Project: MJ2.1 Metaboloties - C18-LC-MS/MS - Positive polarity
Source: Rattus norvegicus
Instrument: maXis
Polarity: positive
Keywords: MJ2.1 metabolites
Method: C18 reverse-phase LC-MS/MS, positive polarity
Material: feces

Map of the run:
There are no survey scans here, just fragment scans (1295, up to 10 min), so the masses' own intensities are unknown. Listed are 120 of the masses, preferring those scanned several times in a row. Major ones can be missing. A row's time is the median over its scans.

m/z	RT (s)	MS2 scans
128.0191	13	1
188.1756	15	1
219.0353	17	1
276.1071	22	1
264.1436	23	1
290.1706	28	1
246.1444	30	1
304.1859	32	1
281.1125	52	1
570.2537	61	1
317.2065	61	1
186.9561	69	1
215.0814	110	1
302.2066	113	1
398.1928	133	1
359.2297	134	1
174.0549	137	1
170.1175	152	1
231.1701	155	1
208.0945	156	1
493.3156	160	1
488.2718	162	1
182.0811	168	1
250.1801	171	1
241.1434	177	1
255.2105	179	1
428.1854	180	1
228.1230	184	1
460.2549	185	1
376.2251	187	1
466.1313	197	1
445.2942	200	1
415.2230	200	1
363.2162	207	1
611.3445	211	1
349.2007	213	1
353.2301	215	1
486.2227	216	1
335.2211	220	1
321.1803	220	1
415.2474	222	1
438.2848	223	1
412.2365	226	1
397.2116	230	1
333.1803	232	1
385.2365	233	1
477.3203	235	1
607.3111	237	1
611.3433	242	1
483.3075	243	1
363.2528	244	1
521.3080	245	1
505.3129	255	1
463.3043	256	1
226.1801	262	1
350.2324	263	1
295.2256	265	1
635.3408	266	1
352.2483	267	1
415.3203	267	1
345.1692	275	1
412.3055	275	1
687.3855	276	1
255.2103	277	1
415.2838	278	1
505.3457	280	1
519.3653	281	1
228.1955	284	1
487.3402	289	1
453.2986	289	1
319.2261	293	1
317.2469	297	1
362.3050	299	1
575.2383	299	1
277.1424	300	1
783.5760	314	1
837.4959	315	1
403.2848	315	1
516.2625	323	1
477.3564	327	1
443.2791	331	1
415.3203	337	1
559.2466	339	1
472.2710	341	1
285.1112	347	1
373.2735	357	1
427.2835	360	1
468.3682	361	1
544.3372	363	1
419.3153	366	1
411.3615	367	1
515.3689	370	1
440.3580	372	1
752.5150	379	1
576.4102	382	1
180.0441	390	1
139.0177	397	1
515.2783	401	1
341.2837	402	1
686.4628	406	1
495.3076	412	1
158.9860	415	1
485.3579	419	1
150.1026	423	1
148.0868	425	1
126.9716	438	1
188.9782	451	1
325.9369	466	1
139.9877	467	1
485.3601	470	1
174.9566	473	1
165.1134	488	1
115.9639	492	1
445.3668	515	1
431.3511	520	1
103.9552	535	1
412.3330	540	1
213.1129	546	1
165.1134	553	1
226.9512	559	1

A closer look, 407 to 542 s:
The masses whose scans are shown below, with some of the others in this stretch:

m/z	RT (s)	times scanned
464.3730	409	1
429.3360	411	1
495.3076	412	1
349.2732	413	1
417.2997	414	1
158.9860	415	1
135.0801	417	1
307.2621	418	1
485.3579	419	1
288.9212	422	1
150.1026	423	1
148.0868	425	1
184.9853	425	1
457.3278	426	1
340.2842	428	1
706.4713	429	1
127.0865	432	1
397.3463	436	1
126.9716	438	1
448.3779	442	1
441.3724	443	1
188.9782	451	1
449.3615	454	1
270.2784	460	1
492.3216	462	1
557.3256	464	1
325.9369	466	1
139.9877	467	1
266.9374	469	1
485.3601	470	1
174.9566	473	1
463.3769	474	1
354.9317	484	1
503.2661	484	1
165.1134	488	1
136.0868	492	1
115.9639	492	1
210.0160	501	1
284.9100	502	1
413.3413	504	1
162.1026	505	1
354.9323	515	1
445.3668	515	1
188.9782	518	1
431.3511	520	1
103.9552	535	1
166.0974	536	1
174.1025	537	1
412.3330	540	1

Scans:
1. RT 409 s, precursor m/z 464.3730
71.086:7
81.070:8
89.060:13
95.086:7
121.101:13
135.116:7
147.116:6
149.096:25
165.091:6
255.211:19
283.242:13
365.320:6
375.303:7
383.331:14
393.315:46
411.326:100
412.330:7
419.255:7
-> C28H50NO4+; most likely C28H46O4 as [M+NH4]+. No structure assigned. Likely class: Steroids and steroid derivatives.
Peak formulas, by exact mass: 411.326 C28H43O2+ loss of 2 H2O + NH3 | 393.315 C28H41O+ | 383.331 C27H43O+ | 375.303 C28H39+ | 365.320 C27H41+ | 255.211 C19H27+ | 165.091 C10H13O2+ | 149.096 C10H13O+ | 147.116 C11H15+ | 135.116 C10H15+ | 121.101 C9H13+ | 95.086 C7H11+ | 81.070 C6H9+ | 71.086 C5H11+

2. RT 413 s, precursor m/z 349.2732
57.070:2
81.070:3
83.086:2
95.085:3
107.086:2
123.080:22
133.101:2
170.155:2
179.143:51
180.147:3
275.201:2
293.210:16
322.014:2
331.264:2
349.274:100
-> The ion is C22H37O3+.
Peak formulas, by exact mass: 349.274 precursor | 331.264 C22H35O2+ loss of H2O | 293.210 C18H29O3+ loss of C4H8 | 275.201 C18H27O2+ loss of C4H10O | 179.143 C12H19O+ | 133.101 C10H13+ | 123.080 C8H11O+ | 107.086 C8H11+ | 95.085 C7H11+ | 83.086 C6H11+ | 81.070 C6H9+ | 57.070 C4H9+

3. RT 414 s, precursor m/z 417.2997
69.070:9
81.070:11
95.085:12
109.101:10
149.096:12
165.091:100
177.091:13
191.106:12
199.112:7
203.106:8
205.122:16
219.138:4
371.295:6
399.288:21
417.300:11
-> The ion is C26H41O4+. Likely class: Prenol lipids.
Peak formulas, by exact mass: 417.300 precursor | 399.288 C26H39O3+ loss of H2O | 371.295 C25H39O2+ loss of CH2O2 | 219.138 C14H19O2+ | 205.122 C13H17O2+ | 203.106 C13H15O2+ | 199.112 C14H15O+ | 191.106 C12H15O2+ | 177.091 C11H13O2+ | 165.091 C10H13O2+ | 149.096 C10H13O+ | 109.101 C8H13+ | 95.085 C7H11+ | 81.070 C6H9+ | 69.070 C5H9+

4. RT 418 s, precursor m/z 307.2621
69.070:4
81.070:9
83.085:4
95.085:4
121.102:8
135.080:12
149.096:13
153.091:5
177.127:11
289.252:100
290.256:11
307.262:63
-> C20H35O2+; most likely C20H34O2 as [M+H]+. No structure assigned.
Peak formulas, by exact mass: 307.262 precursor | 289.252 C20H33O+ loss of H2O | 177.127 C12H17O+ | 153.091 C9H13O2+ | 149.096 C10H13O+ | 135.080 C9H11O+ | 121.102 C9H13+ | 95.085 C7H11+ | 83.085 C6H11+ | 81.070 C6H9+ | 69.070 C5H9+

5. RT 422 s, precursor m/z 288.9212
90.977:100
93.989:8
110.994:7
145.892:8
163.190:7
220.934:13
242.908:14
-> Reads as inorganic or metal-containing ion. This scan alone may not settle the call.

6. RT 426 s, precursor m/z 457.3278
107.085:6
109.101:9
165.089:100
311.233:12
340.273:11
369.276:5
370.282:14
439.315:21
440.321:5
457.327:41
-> The ion is C27H46NaO4+. Likely class: Steroids and steroid derivatives. This ion alone may not settle the call.
Peak formulas, by exact mass: 457.327 precursor | 370.282 C23H39NaO2+• | 369.276 C23H38NaO2+ loss of C4H8O2 | 340.273 C22H37NaO+• | 165.089 C8H14NaO2+ | 109.101 C8H13+ | 107.085 C8H11+

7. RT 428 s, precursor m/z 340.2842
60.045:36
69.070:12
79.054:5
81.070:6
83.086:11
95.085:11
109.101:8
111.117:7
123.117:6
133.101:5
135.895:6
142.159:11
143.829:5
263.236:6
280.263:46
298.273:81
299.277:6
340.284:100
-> The ion is C20H38NO3+.
Peak formulas, by exact mass: 340.284 precursor | 298.273 C18H36NO2+ loss of C2H2O | 280.263 C18H34NO+ loss of C2H4O2 | 263.236 C18H31O+ loss of C2H7NO2 | 142.159 C9H20N+ | 133.101 C10H13+ | 123.117 C9H15+ | 111.117 C8H15+ | 109.101 C8H13+ | 95.085 C7H11+ | 83.086 C6H11+ | 81.070 C6H9+ | 79.054 C6H7+ | 69.070 C5H9+ | 60.045 C2H6NO+

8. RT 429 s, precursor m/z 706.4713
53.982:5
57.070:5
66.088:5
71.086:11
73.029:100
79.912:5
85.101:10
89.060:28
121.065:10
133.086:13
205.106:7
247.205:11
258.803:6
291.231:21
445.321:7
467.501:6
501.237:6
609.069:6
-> C36H68NO12+; most likely C36H64O12 as [M+NH4]+. No structure assigned.
Structure candidates for C36H64O12 [M+NH4]+, most likely first: 15% CCCCCCCCCc1ccc(OCCOCCOCCOCCOCCOCCOCCOCCOCCOCCOC=O)cc1 (in silico) | 8% CCCCCCCCCc1ccc(OCCOCCOCCOCCOCCOCCOCCOCCOCCOCC(=O)OC)cc1 | 7% CCCCCCCCCc1ccc(OCCOCCOCCOCCOCCOCCOCCOCCOCCOCCC(=O)O)cc1 | 70% not listed
Peak formulas, by exact mass: 291.231 C19H31O2+ | 247.205 C17H27O+ | 205.106 C9H17O5+ | 133.086 C6H13O3+ | 121.065 C8H9O+ | 89.060 C4H9O2+ | 85.101 C6H13+ | 73.029 C3H5O2+ | 71.086 C5H11+ | 57.070 C4H9+

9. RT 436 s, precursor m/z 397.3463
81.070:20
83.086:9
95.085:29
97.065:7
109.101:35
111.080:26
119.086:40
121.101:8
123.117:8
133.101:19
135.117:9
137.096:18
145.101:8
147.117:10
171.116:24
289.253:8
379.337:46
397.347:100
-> The ion is C28H45O+. Likely class: Steroids and steroid derivatives.
Peak formulas, by exact mass: 397.347 precursor | 379.337 C28H43+ loss of H2O | 289.253 C20H33O+ | 171.116 C13H15+ | 147.117 C11H15+ | 145.101 C11H13+ | 137.096 C9H13O+ | 135.117 C10H15+ | 133.101 C10H13+ | 123.117 C9H15+ | 121.101 C9H13+ | 119.086 C9H11+ | 111.080 C7H11O+ | 109.101 C8H13+ | 97.065 C6H9O+ | 95.085 C7H11+ | 83.086 C6H11+ | 81.070 C6H9+

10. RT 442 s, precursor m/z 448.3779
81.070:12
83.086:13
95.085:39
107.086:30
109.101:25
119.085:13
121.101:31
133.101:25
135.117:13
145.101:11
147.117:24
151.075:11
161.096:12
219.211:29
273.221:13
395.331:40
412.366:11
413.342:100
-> The ion is C28H50NO3+.
Peak formulas, by exact mass: 413.342 C28H45O2+ loss of H2O + NH3 | 395.331 C28H43O+ loss of 2 H2O + NH3 | 273.221 C19H29O+ | 219.211 C16H27+ | 161.096 C11H13O+ | 151.075 C9H11O2+ | 147.117 C11H15+ | 145.101 C11H13+ | 135.117 C10H15+ | 133.101 C10H13+ | 121.101 C9H13+ | 119.085 C9H11+ | 109.101 C8H13+ | 107.086 C8H11+ | 95.085 C7H11+ | 83.086 C6H11+ | 81.070 C6H9+

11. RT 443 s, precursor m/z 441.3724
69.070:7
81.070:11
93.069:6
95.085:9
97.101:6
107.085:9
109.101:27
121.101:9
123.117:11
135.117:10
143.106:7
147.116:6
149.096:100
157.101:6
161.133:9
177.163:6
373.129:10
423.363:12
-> The ion is C30H49O2+.
Peak formulas, by exact mass: 423.363 C30H47O+ loss of H2O | 177.163 C13H21+ | 161.133 C12H17+ | 157.101 C12H13+ | 149.096 C10H13O+ | 147.116 C11H15+ | 143.106 C8H15O2+ | 135.117 C10H15+ | 123.117 C9H15+ | 121.101 C9H13+ | 109.101 C8H13+ | 107.085 C8H11+ | 97.101 C7H13+ | 95.085 C7H11+ | 93.069 C7H9+ | 81.070 C6H9+ | 69.070 C5H9+

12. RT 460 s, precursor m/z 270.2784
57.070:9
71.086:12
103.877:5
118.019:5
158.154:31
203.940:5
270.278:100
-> C17H36NO+; most likely C17H35NO as [M+H]+. No structure assigned.
Structure candidates for C17H35NO [M+H]+, most likely first: 28% N,N-bis(2-ethylhexyl)formamide, CCCCC(CC)CN(C=O)CC(CC)CCCC | 6% N,N-dioctylformamide, CCCCCCCCN(C=O)CCCCCCCC | 4% N-octylnonanamide, CCCCCCCCNC(=O)CCCCCCCC | 62% not listed
Peak formulas, by exact mass: 270.278 precursor | 158.154 C9H20NO+ | 71.086 C5H11+ | 57.070 C4H9+

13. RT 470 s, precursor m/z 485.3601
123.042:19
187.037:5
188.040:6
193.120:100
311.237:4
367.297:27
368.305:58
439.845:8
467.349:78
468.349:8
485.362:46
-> C29H50NaO4+; most likely C29H50O4 as [M+Na]+. No structure assigned. Likely class: Prenol lipids. This ion alone may not settle the call.
Peak formulas, by exact mass: 485.362 precursor | 467.349 C29H48NaO3+ loss of H2O | 368.305 C24H41NaO+• | 367.297 C24H40NaO+ | 193.120 C10H18NaO2+ | 187.037 C9H8NaO3+ | 123.042 C5H8NaO2+

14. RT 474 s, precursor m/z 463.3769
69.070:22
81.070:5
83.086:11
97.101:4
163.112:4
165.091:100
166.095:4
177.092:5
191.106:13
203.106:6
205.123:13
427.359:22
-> Elutes with scan 13, and the two masses fit one molecule, C29H50O4, as [M+Na]+ there and [M+H]+ here. Tentatively Cc1c(C)c2c(c(C)c1O)CCC(C)(CCCC(C)CCCC(C)(O)CCCC(C)(C)O)O2 or a related isomer (C29H50O4, [M+H]+). Likely class: Prenol lipids.
Structure candidates for C29H50O4 [M+H]+, most likely first: 15% Cc1c(C)c2c(c(C)c1O)CCC(C)(CCCC(C)CCCC(C)(O)CCCC(C)(C)O)O2 | 5% Cc1c(C)c2c(c(C)c1O)CCC(C)(CCCC(C)CC(O)CC(C)CCCC(C)(C)O)O2 | 80% not listed
Peak formulas, by exact mass: 205.123 C13H17O2+ | 203.106 C13H15O2+ | 191.106 C12H15O2+ | 165.091 C10H13O2+ | 163.112 C11H15O+ | 97.101 C7H13+ | 83.086 C6H11+ | 81.070 C6H9+ | 69.070 C5H9+

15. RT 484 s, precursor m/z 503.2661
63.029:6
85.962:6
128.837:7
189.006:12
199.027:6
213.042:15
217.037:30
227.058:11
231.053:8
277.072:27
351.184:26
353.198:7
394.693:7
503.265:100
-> Candidate ion formulas, none certain: C32H36N2NaO2+ 0.09.

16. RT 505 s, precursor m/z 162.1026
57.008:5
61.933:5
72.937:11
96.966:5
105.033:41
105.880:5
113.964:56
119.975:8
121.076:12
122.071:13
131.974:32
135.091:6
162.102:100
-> Tentative composition C9H12N3+. The call may need more than this one scan.

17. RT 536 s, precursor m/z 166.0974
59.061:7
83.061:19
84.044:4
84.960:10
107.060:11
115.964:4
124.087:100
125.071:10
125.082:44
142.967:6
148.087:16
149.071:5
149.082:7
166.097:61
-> C8H12N3O+; most likely C8H11N3O as [M+H]+. No structure assigned.
Peak formulas, by exact mass: 166.097 precursor | 149.071 C8H9N2O+ loss of NH3 | 148.087 C8H10N3+ loss of H2O | 125.071 C6H9N2O+ loss of C2H3N | 124.087 C6H10N3+ loss of C2H2O | 107.060 C6H7N2+ loss of C2H5NO | 84.044 C4H6NO+ loss of C4H6N2 | 83.061 C4H7N2+ loss of C4H5NO | 59.061 C2H7N2+

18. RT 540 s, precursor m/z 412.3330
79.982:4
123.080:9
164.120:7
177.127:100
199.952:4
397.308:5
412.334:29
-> Small ions: 123.080 C8H11O+. Candidate ion formulas, none certain: C24H47NO2P+ 0.13; C26H42N3O+ 0.11.

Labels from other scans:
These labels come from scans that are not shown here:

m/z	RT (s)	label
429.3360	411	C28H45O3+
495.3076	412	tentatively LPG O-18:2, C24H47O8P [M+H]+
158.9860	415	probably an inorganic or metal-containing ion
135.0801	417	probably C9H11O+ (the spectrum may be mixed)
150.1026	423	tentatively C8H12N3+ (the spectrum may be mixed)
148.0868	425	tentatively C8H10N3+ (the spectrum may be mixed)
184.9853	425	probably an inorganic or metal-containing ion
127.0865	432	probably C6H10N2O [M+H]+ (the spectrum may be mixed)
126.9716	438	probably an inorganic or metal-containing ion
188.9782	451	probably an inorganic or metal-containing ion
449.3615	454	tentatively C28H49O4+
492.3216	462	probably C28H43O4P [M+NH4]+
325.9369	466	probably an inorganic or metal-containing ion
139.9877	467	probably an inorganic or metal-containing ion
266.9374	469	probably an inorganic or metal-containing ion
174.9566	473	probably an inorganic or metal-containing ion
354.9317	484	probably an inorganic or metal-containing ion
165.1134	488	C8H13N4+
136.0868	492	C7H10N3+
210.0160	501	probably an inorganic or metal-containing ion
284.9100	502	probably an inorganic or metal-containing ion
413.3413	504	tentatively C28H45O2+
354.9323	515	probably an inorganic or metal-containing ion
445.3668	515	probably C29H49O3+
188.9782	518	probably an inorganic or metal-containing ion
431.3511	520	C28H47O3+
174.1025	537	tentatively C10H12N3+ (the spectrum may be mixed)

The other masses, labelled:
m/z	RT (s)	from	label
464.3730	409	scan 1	probably C28H46O4 [M+NH4]+
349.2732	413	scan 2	C22H37O3+
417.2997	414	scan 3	C26H41O4+
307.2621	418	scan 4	probably C20H34O2 [M+H]+
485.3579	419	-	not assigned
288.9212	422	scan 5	probably an inorganic or metal-containing ion
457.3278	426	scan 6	probably C27H46NaO4+
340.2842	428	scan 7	C20H38NO3+
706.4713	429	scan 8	probably C36H64O12 [M+NH4]+
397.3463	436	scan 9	C28H45O+
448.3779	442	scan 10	C28H50NO3+
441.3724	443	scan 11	C30H49O2+
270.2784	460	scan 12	probably C17H35NO [M+H]+
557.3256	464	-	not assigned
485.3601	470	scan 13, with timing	probably [M+Na]+ of the molecule that gives 463.3769 (C29H50O4)
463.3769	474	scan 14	tentatively Cc1c(C)c2c(c(C)c1O)CCC(C)(CCCC(C)CCCC(C)(O)CCCC(C)(C)O)O2 or an isomer, C29H50O4 [M+H]+
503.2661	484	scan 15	not assigned
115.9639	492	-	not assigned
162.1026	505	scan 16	tentatively C9H12N3+
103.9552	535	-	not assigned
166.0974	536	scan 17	probably C8H11N3O [M+H]+
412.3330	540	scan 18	not assigned

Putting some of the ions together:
- At 474 s, 2 masses probably come from one molecule, tentatively Cc1c(C)c2c(c(C)c1O)CCC(C)(CCCC(C)CCCC(C)(O)CCCC(C)(C)O)O2 or an isomer (C29H50O4): 463.3769 [M+H]+ and 485.3601 [M+Na]+.